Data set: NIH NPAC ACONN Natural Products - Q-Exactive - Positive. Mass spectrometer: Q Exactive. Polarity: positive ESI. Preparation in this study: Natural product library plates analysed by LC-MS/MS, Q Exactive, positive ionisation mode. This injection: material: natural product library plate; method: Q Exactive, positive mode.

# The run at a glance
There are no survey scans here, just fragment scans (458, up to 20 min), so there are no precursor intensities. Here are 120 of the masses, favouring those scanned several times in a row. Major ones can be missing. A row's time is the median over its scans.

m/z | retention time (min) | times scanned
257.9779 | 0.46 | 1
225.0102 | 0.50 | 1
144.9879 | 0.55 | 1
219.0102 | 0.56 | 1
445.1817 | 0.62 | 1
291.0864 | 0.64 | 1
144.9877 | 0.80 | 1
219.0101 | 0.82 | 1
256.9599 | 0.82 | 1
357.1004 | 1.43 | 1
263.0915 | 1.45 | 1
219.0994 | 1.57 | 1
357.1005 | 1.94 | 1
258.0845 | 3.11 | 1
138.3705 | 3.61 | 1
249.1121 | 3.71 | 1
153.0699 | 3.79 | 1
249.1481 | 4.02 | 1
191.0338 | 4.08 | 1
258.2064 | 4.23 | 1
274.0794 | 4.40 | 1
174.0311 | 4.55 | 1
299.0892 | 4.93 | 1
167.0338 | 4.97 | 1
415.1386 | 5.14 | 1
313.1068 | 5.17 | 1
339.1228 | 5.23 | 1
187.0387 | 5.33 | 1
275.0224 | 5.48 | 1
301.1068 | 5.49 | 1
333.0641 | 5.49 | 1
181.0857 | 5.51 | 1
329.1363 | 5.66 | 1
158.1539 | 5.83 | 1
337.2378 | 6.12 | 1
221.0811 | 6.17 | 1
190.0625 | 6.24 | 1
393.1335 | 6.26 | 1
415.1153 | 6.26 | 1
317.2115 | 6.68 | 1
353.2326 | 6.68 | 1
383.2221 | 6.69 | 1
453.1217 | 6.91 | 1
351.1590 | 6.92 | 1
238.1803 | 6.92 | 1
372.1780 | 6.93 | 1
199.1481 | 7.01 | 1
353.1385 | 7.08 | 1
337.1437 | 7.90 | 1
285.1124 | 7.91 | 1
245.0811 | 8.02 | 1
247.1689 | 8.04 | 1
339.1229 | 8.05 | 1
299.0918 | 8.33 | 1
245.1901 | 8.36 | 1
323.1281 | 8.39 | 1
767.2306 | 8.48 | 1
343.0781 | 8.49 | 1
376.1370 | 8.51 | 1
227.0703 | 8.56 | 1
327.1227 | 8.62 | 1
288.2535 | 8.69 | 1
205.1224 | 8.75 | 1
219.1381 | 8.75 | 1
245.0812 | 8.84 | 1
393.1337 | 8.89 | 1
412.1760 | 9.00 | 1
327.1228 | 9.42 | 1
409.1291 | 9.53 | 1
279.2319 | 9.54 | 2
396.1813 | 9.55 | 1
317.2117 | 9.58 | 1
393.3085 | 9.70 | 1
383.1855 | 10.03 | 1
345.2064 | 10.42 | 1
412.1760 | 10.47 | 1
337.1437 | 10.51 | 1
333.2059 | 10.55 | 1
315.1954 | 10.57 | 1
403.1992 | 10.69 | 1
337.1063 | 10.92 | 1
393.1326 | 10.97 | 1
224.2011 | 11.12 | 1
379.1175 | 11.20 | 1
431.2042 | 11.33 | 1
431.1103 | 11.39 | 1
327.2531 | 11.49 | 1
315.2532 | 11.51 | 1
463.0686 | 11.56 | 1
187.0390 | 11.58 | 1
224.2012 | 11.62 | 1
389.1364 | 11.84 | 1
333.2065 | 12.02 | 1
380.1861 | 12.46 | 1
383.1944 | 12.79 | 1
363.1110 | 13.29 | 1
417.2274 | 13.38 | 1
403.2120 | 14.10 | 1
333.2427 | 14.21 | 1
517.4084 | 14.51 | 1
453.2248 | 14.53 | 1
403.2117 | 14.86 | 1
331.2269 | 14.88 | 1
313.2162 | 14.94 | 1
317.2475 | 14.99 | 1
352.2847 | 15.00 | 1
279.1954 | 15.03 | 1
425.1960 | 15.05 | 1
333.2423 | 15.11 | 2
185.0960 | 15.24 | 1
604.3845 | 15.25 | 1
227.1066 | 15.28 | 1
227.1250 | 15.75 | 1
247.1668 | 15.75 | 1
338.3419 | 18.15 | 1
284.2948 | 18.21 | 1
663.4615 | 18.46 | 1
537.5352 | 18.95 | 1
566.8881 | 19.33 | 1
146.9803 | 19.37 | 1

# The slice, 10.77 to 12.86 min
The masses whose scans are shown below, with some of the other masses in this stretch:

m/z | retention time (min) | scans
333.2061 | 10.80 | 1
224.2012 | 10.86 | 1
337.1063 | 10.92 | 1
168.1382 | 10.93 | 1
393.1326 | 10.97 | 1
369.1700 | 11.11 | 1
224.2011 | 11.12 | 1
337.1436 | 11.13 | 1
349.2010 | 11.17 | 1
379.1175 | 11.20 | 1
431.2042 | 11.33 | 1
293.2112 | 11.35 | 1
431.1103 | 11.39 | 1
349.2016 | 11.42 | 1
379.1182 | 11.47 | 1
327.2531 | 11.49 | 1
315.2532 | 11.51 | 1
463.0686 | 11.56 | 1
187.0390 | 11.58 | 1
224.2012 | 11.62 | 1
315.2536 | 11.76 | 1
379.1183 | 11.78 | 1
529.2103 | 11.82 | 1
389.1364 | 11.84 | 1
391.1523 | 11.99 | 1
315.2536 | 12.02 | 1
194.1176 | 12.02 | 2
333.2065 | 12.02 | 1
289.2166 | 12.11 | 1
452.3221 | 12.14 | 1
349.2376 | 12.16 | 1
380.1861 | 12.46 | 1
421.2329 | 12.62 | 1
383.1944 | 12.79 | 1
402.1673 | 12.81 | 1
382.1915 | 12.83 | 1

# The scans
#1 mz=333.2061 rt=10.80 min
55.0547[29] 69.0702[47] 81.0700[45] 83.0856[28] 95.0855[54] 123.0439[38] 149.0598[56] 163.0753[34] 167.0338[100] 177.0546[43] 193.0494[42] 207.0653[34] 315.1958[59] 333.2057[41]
6,8-dihydroxy-3-(10-hydroxyundecyl)-3,4-dihydroisochromen-1-one, C20H30O5, [M+H-H2O]+, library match (level 2). SMILES CC(O)CCCCCCCCCC1Cc2cc(O)cc(O)c2C(=O)O1 Chain, branch and double-bond positions are not determined. Class: Benzenoids > Benzene and substituted derivatives.
Annotated peaks: m/z 333.2057 C20H29O4+ precursor; m/z 315.1958 C20H27O3+ loss of H2O; m/z 207.0653 C11H11O4+; m/z 193.0494 C10H9O4+; m/z 177.0546 C10H9O3+; m/z 167.0338 C8H7O4+; m/z 163.0753 C10H11O2+; m/z 149.0598 C9H9O2+; m/z 123.0439 C7H7O2+; m/z 95.0855 C7H11+; m/z 83.0856 C6H11+; m/z 81.0700 C6H9+; m/z 69.0702 C5H9+; m/z 55.0547 C4H7+

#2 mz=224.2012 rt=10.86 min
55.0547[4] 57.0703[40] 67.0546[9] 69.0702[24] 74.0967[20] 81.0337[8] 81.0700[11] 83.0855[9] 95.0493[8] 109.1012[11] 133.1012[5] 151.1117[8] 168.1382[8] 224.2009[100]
[M+H]+, C14H25NO, C(=O)(C=CC=CCCCCC)NCC(C)C, Pellitorine [level 2]. Belongs to Fatty Acyls.
Annotated peaks: m/z 224.2009 C14H26NO+ precursor; m/z 168.1382 C10H18NO+ loss of C4H8; m/z 151.1117 C10H15O+ from *C(=O)C=CC=CCCCCC; m/z 109.1012 C8H13+; m/z 95.0493 C6H7O+; m/z 83.0855 C6H11+; m/z 81.0700 C6H9+; m/z 81.0337 C5H5O+; m/z 74.0967 C4H12N+ from *NCC(C)C; m/z 69.0702 C5H9+; m/z 67.0546 C5H7+; m/z 57.0703 C4H9+; m/z 55.0547 C4H7+

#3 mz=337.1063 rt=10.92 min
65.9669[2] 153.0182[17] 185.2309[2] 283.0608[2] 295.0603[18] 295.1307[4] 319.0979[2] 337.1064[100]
Ion C20H17O5+, likely [M+H]+ of C20H16O5; structure open. Estimated probability 0.92. Class: Isoflavonoids.
Structure candidates for C20H16O5 [M+H]+, most likely first: Alpinumisoflavone, CC1(C)C=Cc2c(cc3occ(-c4ccc(O)cc4)c(=O)c3c2O)O1 (0.41); isoderrone, CC1(C)C=Cc2cc(-c3coc4cc(O)cc(O)c4c3=O)ccc2O1 (0.03); other (0.56)
Annotated peaks: m/z 337.1064 C20H17O5+ precursor; m/z 295.0603 C17H11O5+ loss of C3H6; m/z 283.0608 C16H11O5+ loss of C4H6; m/z 153.0182 C7H5O4+

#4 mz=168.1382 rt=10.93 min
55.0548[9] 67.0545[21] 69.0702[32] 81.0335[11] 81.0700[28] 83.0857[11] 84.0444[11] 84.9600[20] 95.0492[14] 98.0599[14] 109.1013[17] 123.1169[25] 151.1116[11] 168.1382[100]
The ion is C10H18NO+. Estimated probability 1.00.
Annotated peaks: m/z 168.1382 C10H18NO+ precursor; m/z 151.1116 C10H15O+ loss of NH3; m/z 123.1169 C9H15+ loss of CH3NO; m/z 109.1013 C8H13+ loss of C2H5NO; m/z 98.0599 C5H8NO+ loss of C5H10; m/z 95.0492 C6H7O+ loss of C4H11N; m/z 84.0444 C4H6NO+ loss of C6H12; m/z 83.0857 C6H11+ loss of C4H7NO; m/z 81.0700 C6H9+ loss of C4H9NO; m/z 81.0335 C5H5O+ loss of C5H13N; m/z 69.0702 C5H9+ loss of C5H9NO; m/z 67.0545 C5H7+; m/z 55.0548 C4H7+

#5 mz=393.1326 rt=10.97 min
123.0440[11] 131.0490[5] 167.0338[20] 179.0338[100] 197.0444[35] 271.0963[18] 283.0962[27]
[M+H]+ of C23H20O6; a weak lead is COc1cc(O)c(C(=O)C=Cc2ccccc2)c(O)c1Cc1cccc(O)c1O or something close to it. Estimated probability 0.51. Class: Diarylheptanoids.
Annotated peaks: m/z 283.0962 C17H15O4+; m/z 271.0963 C16H15O4+; m/z 197.0444 C9H9O5+; m/z 179.0338 C9H7O4+; m/z 167.0338 C8H7O4+; m/z 131.0490 C9H7O+; m/z 123.0440 C7H7O2+

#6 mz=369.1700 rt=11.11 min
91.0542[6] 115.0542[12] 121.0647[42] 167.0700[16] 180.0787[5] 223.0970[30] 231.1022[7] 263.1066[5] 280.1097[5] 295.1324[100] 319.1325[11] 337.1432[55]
The ion is C22H25O5+. Estimated probability 0.99.
Annotated peaks: m/z 337.1432 C21H21O4+ loss of CH4O; m/z 319.1325 C21H19O3+; m/z 295.1324 C19H19O3+ loss of C3H6O2; m/z 263.1066 C18H15O2+; m/z 231.1022 C14H15O3+; m/z 223.0970 C12H15O4+; m/z 167.0700 C9H11O3+; m/z 121.0647 C8H9O+; m/z 115.0542 C9H7+; m/z 91.0542 C7H7+

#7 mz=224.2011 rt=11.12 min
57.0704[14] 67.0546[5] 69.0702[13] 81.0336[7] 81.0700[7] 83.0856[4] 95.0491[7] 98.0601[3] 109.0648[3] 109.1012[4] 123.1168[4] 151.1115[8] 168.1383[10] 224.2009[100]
C14H25NO, seen as [M+H]+. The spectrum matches Pellitorine, C(C=CCCCCC)=CC(=O)NCC(C)C (MSI level 2). Compound class: Lipids and lipid-like molecules > Fatty Acyls.
Annotated peaks: m/z 224.2009 C14H26NO+ precursor; m/z 168.1383 C10H18NO+ loss of C4H8; m/z 151.1115 C10H15O+ from *C(=O)C=CC=CCCCCC; m/z 123.1168 C9H15+ from *C=CC=CCCCCC; m/z 109.1012 C8H13+; m/z 109.0648 C7H9O+; m/z 98.0601 C5H8NO+; m/z 95.0491 C6H7O+; m/z 83.0856 C6H11+; m/z 81.0700 C6H9+; m/z 81.0336 C5H5O+; m/z 69.0702 C5H9+; m/z 67.0546 C5H7+; m/z 57.0704 C4H9+

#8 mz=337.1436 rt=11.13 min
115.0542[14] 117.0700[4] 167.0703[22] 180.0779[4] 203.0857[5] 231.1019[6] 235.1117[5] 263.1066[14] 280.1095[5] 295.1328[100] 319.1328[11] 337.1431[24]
The ion is C21H21O4+. Estimated probability 0.97.
Annotated peaks: m/z 337.1431 C21H21O4+ precursor; m/z 319.1328 C21H19O3+ loss of H2O; m/z 295.1328 C19H19O3+ loss of C2H2O; m/z 263.1066 C18H15O2+ loss of C3H6O2; m/z 235.1117 C17H15O+; m/z 231.1019 C14H15O3+; m/z 203.0857 C16H11+; m/z 167.0703 C9H11O3+; m/z 117.0700 C9H9+; m/z 115.0542 C9H7+

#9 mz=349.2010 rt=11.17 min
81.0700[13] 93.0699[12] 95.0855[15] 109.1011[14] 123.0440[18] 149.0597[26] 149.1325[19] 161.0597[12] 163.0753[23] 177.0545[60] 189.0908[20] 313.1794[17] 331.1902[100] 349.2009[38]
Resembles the [M+H]+ spectrum of Zeranol (CC1CCCC(O)CCCCCc2cc(O)cc(O)c2C(=O)O1, m/z 323.1853); the precursor differs by +C2H2. Formula C20H28O5, [M+H]+. The link is tentative.
Annotated peaks: m/z 349.2009 C20H29O5+ precursor; m/z 331.1902 C20H27O4+ loss of H2O; m/z 313.1794 C20H25O3+ loss of 2 H2O; m/z 189.0908 C12H13O2+; m/z 177.0545 C10H9O3+; m/z 163.0753 C10H11O2+; m/z 161.0597 C10H9O2+; m/z 149.1325 C11H17+; m/z 149.0597 C9H9O2+; m/z 123.0440 C7H7O2+; m/z 109.1011 C8H13+; m/z 95.0855 C7H11+; m/z 93.0699 C7H9+; m/z 81.0700 C6H9+

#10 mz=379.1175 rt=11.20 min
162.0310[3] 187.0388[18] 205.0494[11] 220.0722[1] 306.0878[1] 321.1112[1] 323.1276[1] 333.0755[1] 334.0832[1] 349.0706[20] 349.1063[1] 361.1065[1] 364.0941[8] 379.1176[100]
[M+H]+, C22H18O6, COc1cc2c(cc1-c1coc3c4c(ccc3c1=O)OC(C)(C)C=C4)OCO2, Jamaicin [level 2]. Class: Isoflavonoids.
Annotated peaks: m/z 379.1176 C22H19O6+ precursor; m/z 364.0941 C21H16O6+•; m/z 361.1065 C22H17O5+ loss of H2O; m/z 349.1063 C21H17O5+ loss of CH2O; m/z 349.0706 C20H13O6+ loss of C2H6; m/z 333.0755 C20H13O5+ loss of C2H6O; m/z 323.1276 C20H19O4+ loss of C2O2; m/z 321.1112 C20H17O4+ loss of C2H2O2; m/z 205.0494 C11H9O4+; m/z 187.0388 C11H7O3+; m/z 162.0310 C9H6O3+•

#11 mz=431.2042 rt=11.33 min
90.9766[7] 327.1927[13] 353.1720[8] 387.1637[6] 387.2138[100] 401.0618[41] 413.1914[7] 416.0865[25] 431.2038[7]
Tentative composition C22H32NaO7+. Estimated probability 0.76.
Annotated peaks: m/z 431.2038 C22H32NaO7+ precursor; m/z 387.2138 C21H32NaO5+ loss of CO2; m/z 353.1720 C20H26NaO4+ loss of C2H6O3; m/z 327.1927 C19H28NaO3+

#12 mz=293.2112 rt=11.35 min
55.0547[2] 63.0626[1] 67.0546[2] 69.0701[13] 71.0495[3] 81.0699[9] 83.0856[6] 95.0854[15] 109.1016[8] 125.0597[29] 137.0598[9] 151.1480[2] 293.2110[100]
The ion is C18H29O3+. Estimated probability 0.99.
Annotated peaks: m/z 293.2110 C18H29O3+ precursor; m/z 151.1480 C11H19+; m/z 137.0598 C8H9O2+; m/z 125.0597 C7H9O2+; m/z 109.1016 C8H13+; m/z 95.0854 C7H11+; m/z 83.0856 C6H11+; m/z 81.0699 C6H9+; m/z 71.0495 C4H7O+; m/z 69.0701 C5H9+; m/z 67.0546 C5H7+; m/z 55.0547 C4H7+

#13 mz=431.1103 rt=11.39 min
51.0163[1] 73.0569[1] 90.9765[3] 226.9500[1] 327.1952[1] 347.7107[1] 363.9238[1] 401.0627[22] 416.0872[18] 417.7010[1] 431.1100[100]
Tentative composition C23H20NaO7+. Estimated probability 0.72.
Annotated peaks: m/z 431.1100 C23H20NaO7+ precursor; m/z 416.0872 C22H17NaO7+•; m/z 401.0627 C21H14NaO7+ loss of C2H6

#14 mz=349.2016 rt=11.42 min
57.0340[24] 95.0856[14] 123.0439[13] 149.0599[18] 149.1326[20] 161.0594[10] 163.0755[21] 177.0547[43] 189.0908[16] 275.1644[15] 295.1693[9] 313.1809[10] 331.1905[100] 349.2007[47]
Ion C20H29O5+, likely [M+H]+ of C20H28O5; structure open. Estimated probability 0.83.
Structure candidates for C20H28O5 [M+H]+, most likely first: 6,8-dihydroxy-3-(10-oxoundecyl)-3,4-dihydroisochromen-1-one, CC(=O)CCCCCCCCCC1Cc2cc(O)cc(O)c2C(=O)O1 (0.27); other (0.73)
Annotated peaks: m/z 349.2007 C20H29O5+ precursor; m/z 331.1905 C20H27O4+ loss of H2O; m/z 295.1693 C20H23O2+ loss of 3 H2O; m/z 275.1644 C17H23O3+ loss of C3H6O2; m/z 189.0908 C12H13O2+; m/z 177.0547 C10H9O3+; m/z 163.0755 C10H11O2+; m/z 161.0594 C10H9O2+; m/z 149.1326 C11H17+; m/z 149.0599 C9H9O2+; m/z 123.0439 C7H7O2+; m/z 95.0856 C7H11+; m/z 57.0340 C3H5O+

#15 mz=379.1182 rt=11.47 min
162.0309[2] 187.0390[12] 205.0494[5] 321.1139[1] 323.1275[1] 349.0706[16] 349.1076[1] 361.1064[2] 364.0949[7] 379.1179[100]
C22H18O6, seen as [M+H]+. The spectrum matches Jamaicin, COc1cc2c(cc1-c1coc3c4c(ccc3c1=O)OC(C)(C)C=C4)OCO2 (MSI level 2). Isomers are not excluded. (Phenylpropanoids and polyketides > Isoflavonoids).
Annotated peaks: m/z 379.1179 C22H19O6+ precursor; m/z 364.0949 C21H16O6+•; m/z 361.1064 C22H17O5+ loss of H2O; m/z 349.1076 C21H17O5+ loss of CH2O; m/z 349.0706 C20H13O6+ loss of C2H6; m/z 323.1275 C20H19O4+ loss of C2O2; m/z 205.0494 C11H9O4+; m/z 187.0390 C11H7O3+; m/z 162.0309 C9H6O3+•

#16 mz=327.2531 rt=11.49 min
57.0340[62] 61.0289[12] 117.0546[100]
Tentative composition C19H35O4+. Estimated probability 0.72.
Annotated peaks: m/z 117.0546 C5H9O3+; m/z 61.0289 C2H5O2+; m/z 57.0340 C3H5O+

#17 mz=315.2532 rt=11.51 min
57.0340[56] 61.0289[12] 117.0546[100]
Tentative composition C18H35O4+. Possibly formed in the source. Estimated probability 0.86.
Annotated peaks: m/z 117.0546 C5H9O3+; m/z 61.0289 C2H5O2+; m/z 57.0340 C3H5O+

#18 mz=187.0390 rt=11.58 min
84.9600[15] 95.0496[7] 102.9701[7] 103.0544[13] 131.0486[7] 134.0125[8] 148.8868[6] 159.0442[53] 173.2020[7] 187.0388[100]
The ion is C11H7O3+. Estimated probability 0.98.
Structure candidates for C11H6O3 [M+H]+, most likely first: 5,8-dioxonaphthalene-1-carbaldehyde, O=Cc1cccc2c1C(=O)C=CC2=O (0.05); 1,4-dioxonaphthalene-2-carbaldehyde, O=CC1=CC(=O)c2ccccc2C1=O (0.05); 3,4-dioxonaphthalene-1-carbaldehyde, O=CC1=CC(=O)C(=O)c2ccccc21 (0.04); other (0.86)
Annotated peaks: m/z 187.0388 C11H7O3+ precursor; m/z 159.0442 C10H7O2+ loss of CO; m/z 131.0486 C9H7O+ loss of C2O2; m/z 103.0544 C8H7+ loss of C3O3

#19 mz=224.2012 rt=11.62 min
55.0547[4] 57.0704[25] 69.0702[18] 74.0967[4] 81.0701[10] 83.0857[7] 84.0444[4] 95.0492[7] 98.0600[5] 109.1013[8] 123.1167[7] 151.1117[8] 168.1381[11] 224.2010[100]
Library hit: Pellitorine; C14H25NO; [M+H]+; CCCCCC=CC=CC(=O)NCC(C)C. Belongs to Lipids and lipid-like molecules > Fatty Acyls.
Annotated peaks: m/z 224.2010 C14H26NO+ precursor; m/z 168.1381 C10H18NO+ loss of C4H8; m/z 151.1117 C10H15O+ from *C(=O)C=CC=CCCCCC; m/z 123.1167 C9H15+ from *C=CC=CCCCCC; m/z 109.1013 C8H13+; m/z 98.0600 C5H8NO+; m/z 95.0492 C6H7O+; m/z 84.0444 C4H6NO+; m/z 83.0857 C6H11+; m/z 81.0701 C6H9+; m/z 74.0967 C4H12N+ from *NCC(C)C; m/z 69.0702 C5H9+; m/z 57.0704 C4H9+; m/z 55.0547 C4H7+

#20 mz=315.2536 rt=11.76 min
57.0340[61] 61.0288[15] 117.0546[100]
Formula candidates: C18H35O4+, score 0.81. Top candidate: [M+H]+ of C18H34O4. Under C18H35O4+: fragment formulas: 117.0546 C5H9O3+, 61.0288 C2H5O2+, 57.0340 C3H5O+.

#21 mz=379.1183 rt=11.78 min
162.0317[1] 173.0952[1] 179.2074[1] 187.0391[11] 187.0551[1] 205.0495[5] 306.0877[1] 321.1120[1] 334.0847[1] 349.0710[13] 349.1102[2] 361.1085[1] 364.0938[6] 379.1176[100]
Neutral formula C22H18O6 ([M+H]+); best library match Jamaicin, SMILES C1(C)(C)C=Cc2c(ccc3c(=O)c(-c4cc5c(cc4OC)OCO5)coc23)O1. Class: Phenylpropanoids and polyketides / Isoflavonoids.
Annotated peaks: m/z 379.1176 C22H19O6+ precursor; m/z 364.0938 C21H16O6+•; m/z 349.0710 C20H13O6+ loss of C2H6; m/z 321.1120 C20H17O4+ loss of C2H2O2; m/z 205.0495 C11H9O4+; m/z 187.0391 C11H7O3+; m/z 173.0952 C12H13O+

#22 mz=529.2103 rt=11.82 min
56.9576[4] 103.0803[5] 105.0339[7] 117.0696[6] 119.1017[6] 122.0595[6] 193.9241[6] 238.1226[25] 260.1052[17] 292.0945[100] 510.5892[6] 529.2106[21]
Asperphenamate, C32H30N2O4, [M+Na]+, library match (level 2). SMILES O=C(NC(COC(=O)C(Cc1ccccc1)NC(=O)c1ccccc1)Cc1ccccc1)c1ccccc1. (Carboxylic acids and derivatives).
Annotated peaks: m/z 529.2106 C32H30N2NaO4+ precursor; m/z 292.0945 C16H15NNaO3+; m/z 260.1052 C16H15NNaO+; m/z 238.1226 C16H16NO+ from *CC(Cc1ccccc1)NC(=O)c1ccccc1; m/z 122.0595 C7H8NO+ from *NC(=O)c1ccccc1; m/z 117.0696 C9H9+; m/z 105.0339 C7H5O+ benzoyl

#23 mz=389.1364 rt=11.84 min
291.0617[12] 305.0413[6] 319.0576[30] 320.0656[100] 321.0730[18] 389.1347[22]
Tentative composition C22H22NaO5+. Estimated probability 0.86.
Annotated peaks: m/z 389.1347 C22H22NaO5+ precursor; m/z 321.0730 C17H14NaO5+ loss of C5H8; m/z 320.0656 C17H13NaO5+•; m/z 319.0576 C17H12NaO5+ loss of C5H10; m/z 305.0413 C16H10NaO5+ loss of C6H12; m/z 291.0617 C16H12NaO4+ loss of C6H10O

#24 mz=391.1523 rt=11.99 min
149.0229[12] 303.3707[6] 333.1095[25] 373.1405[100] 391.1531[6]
Tentative composition C22H24NaO5+. This ion alone may not settle the call. Estimated probability 0.78.
Annotated peaks: m/z 391.1531 C22H24NaO5+ precursor; m/z 373.1405 C22H22NaO4+ loss of H2O; m/z 333.1095 C19H18NaO4+ loss of C3H6O; m/z 149.0229 C8H5O3+

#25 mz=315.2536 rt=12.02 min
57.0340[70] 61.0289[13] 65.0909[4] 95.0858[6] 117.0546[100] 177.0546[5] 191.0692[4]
Formula candidates: C18H35O4+, score 0.67. Top candidate: [M+H]+ of C18H34O4. Under C18H35O4+: fragment formulas: 117.0546 C5H9O3+, 95.0858 C7H11+, 61.0289 C2H5O2+, 57.0340 C3H5O+.

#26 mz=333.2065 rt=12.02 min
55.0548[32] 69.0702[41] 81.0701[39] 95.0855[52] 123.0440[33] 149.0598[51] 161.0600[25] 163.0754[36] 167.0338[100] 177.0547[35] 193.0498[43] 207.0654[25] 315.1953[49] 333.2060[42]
[M+H-H2O]+ of 6,8-dihydroxy-3-(10-hydroxyundecyl)-3,4-dihydroisochromen-1-one (C20H30O5); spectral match. CC(O)CCCCCCCCCC1Cc2cc(O)cc(O)c2C(=O)O1 Chain, branch and double-bond positions are not determined. Belongs to Benzenoids > Benzene and substituted derivatives.
Annotated peaks: m/z 333.2060 C20H29O4+ precursor; m/z 315.1953 C20H27O3+ loss of H2O; m/z 207.0654 C11H11O4+; m/z 193.0498 C10H9O4+; m/z 177.0547 C10H9O3+; m/z 167.0338 C8H7O4+; m/z 163.0754 C10H11O2+; m/z 161.0600 C10H9O2+; m/z 149.0598 C9H9O2+; m/z 123.0440 C7H7O2+; m/z 95.0855 C7H11+; m/z 81.0701 C6H9+; m/z 69.0702 C5H9+; m/z 55.0548 C4H7+

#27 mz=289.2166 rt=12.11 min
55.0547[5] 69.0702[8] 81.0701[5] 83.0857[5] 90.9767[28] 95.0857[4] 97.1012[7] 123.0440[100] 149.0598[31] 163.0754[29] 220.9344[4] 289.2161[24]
The ion is C19H29O2+. Estimated probability 1.00.
Annotated peaks: m/z 289.2161 C19H29O2+ precursor; m/z 163.0754 C10H11O2+; m/z 149.0598 C9H9O2+; m/z 123.0440 C7H7O2+; m/z 97.1012 C7H13+; m/z 95.0857 C7H11+; m/z 83.0857 C6H11+; m/z 81.0701 C6H9+; m/z 69.0702 C5H9+; m/z 55.0547 C4H7+

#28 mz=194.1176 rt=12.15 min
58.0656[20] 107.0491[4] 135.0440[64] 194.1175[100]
[M]+ of C11H16NO2; best candidate, uncertain: (4-carboxyphenyl)methyl-trimethylazanium, C[N+](C)(C)Cc1ccc(C(=O)O)cc1. Estimated probability 0.58.
Structure candidates for C11H16NO2 [M]+, most likely first: (4-carboxyphenyl)methyl-trimethylazanium, C[N+](C)(C)Cc1ccc(C(=O)O)cc1 (0.58); (3-carboxyphenyl)methyl-trimethylazanium, C[N+](C)(C)Cc1cccc(C(=O)O)c1 (0.06); other (0.36)
Annotated peaks: m/z 194.1175 C11H16NO2+ precursor; m/z 135.0440 C8H7O2+ loss of C3H9N; m/z 107.0491 C7H7O+ loss of C4H9NO; m/z 58.0656 C3H8N+

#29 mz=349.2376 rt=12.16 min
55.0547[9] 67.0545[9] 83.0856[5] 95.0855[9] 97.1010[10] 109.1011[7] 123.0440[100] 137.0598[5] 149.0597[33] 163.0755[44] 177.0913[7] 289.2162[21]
The ion is C21H33O4+. Estimated probability 1.00. Class: Fatty Acyls.
Annotated peaks: m/z 289.2162 C19H29O2+ loss of C2H4O2; m/z 177.0913 C11H13O2+; m/z 163.0755 C10H11O2+; m/z 149.0597 C9H9O2+; m/z 137.0598 C8H9O2+; m/z 123.0440 C7H7O2+; m/z 109.1011 C8H13+; m/z 97.1010 C7H13+; m/z 95.0855 C7H11+; m/z 83.0856 C6H11+; m/z 67.0545 C5H7+; m/z 55.0547 C4H7+

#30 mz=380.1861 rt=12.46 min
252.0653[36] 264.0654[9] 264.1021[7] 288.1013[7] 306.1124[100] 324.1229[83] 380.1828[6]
Ion C23H26NO4+, likely [M+H]+ of C23H25NO4; structure open. Estimated probability 0.88. Class: Quinolines and derivatives.
Annotated peaks: m/z 380.1828 C23H26NO4+ precursor; m/z 324.1229 C19H18NO4+ loss of C4H8; m/z 306.1124 C19H16NO3+ loss of C4H10O; m/z 264.1021 C17H14NO2+; m/z 264.0654 C16H10NO3+; m/z 252.0653 C15H10NO3+

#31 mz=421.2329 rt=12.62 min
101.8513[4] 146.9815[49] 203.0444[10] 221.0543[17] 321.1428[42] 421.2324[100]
Ion C18H39NaO7P+, likely [M+Na]+ of C18H39O7P; structure open. Estimated probability 1.00. Class: Organic phosphoric acids and derivatives.
Structure candidates for C18H39O7P [M+Na]+, most likely first: Tri(butoxyethyl)phosphate, CCCCOCCOP(=O)(OCCOCCCC)OCCOCCCC (0.17); other (0.83)
Annotated peaks: m/z 421.2324 C18H39NaO7P+ precursor; m/z 321.1428 C12H27NaO6P+; m/z 221.0543 C6H15NaO5P+; m/z 203.0444 C6H13NaO4P+; m/z 146.9815 C2H5NaO4P+

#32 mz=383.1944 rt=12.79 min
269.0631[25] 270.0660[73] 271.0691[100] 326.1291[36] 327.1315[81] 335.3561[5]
Tentative composition C20H28N2NaO4+. Estimated probability 0.72.
Annotated peaks: m/z 327.1315 C16H20N2NaO4+ loss of C4H8; m/z 271.0691 C12H12N2NaO4+

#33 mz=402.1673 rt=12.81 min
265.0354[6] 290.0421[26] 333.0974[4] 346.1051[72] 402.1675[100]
Ion C23H25NNaO4+, likely [M+Na]+ of C23H25NO4; structure open. Estimated probability 0.77.
Annotated peaks: m/z 402.1675 C23H25NNaO4+ precursor; m/z 346.1051 C19H17NNaO4+ loss of C4H8; m/z 290.0421 C15H9NNaO4+

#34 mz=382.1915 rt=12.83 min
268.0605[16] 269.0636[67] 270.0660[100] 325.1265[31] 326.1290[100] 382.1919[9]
Tentative composition C25H24N3O+. Estimated probability 0.66.
Annotated peaks: m/z 382.1919 C25H24N3O+ precursor; m/z 326.1290 C21H16N3O+ loss of C4H8

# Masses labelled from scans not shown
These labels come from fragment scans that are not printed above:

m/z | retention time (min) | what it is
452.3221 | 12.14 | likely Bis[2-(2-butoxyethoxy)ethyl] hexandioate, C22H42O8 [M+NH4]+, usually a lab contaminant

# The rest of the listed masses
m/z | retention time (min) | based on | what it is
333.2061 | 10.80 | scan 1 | putatively 6,8-dihydroxy-3-(10-hydroxyundecyl)-3,4-dihydroisochromen-1-one or an isomer, C20H30O5 [M+H-H2O]+
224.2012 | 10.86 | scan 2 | putatively Pellitorine, C14H25NO [M+H]+
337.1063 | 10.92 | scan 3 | probably C20H16O5 [M+H]+
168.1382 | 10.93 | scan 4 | C10H18NO+
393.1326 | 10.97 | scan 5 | tentatively COc1cc(O)c(C(=O)C=Cc2ccccc2)c(O)c1Cc1cccc(O)c1O or an isomer, C23H20O6 [M+H]+
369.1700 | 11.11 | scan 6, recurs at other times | C22H25O5+ (perhaps background, or a peak's tail)
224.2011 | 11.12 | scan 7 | putatively Pellitorine, C14H25NO [M+H]+
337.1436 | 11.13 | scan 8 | C21H21O4+
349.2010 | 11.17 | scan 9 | probably C20H28O5 [M+H]+
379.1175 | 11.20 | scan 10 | putatively Jamaicin, C22H18O6 [M+H]+
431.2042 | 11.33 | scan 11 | tentatively C22H32NaO7+
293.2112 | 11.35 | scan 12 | C18H29O3+
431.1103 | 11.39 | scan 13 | tentatively C23H20NaO7+
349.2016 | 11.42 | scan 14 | probably C20H28O5 [M+H]+
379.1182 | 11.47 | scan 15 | putatively Jamaicin, C22H18O6 [M+H]+
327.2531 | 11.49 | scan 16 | tentatively C19H35O4+
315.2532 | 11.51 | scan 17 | tentatively C18H35O4+
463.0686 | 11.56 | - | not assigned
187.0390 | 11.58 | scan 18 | C11H7O3+
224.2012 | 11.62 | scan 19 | putatively Pellitorine, C14H25NO [M+H]+
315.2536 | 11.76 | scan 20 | not assigned
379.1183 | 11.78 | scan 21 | putatively Jamaicin, C22H18O6 [M+H]+
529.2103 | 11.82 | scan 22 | putatively Asperphenamate, C32H30N2O4 [M+Na]+
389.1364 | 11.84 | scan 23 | tentatively C22H22NaO5+
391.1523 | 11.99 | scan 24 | tentatively C22H24NaO5+
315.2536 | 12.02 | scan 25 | not assigned
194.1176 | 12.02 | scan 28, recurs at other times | tentatively (4-carboxyphenyl)methyl-trimethylazanium, C11H16NO2 [M]+, usually a lab contaminant (perhaps background, or a peak's tail)
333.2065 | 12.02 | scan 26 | putatively 6,8-dihydroxy-3-(10-hydroxyundecyl)-3,4-dihydroisochromen-1-one or an isomer, C20H30O5 [M+H-H2O]+
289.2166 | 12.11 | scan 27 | C19H29O2+
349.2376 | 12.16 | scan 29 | C21H33O4+
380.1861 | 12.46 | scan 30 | probably C23H25NO4 [M+H]+
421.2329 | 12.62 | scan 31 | probably C18H39O7P [M+Na]+
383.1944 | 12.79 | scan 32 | tentatively C20H28N2NaO4+
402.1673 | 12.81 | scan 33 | probably C23H25NO4 [M+Na]+
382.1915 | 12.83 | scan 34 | tentatively C25H24N3O+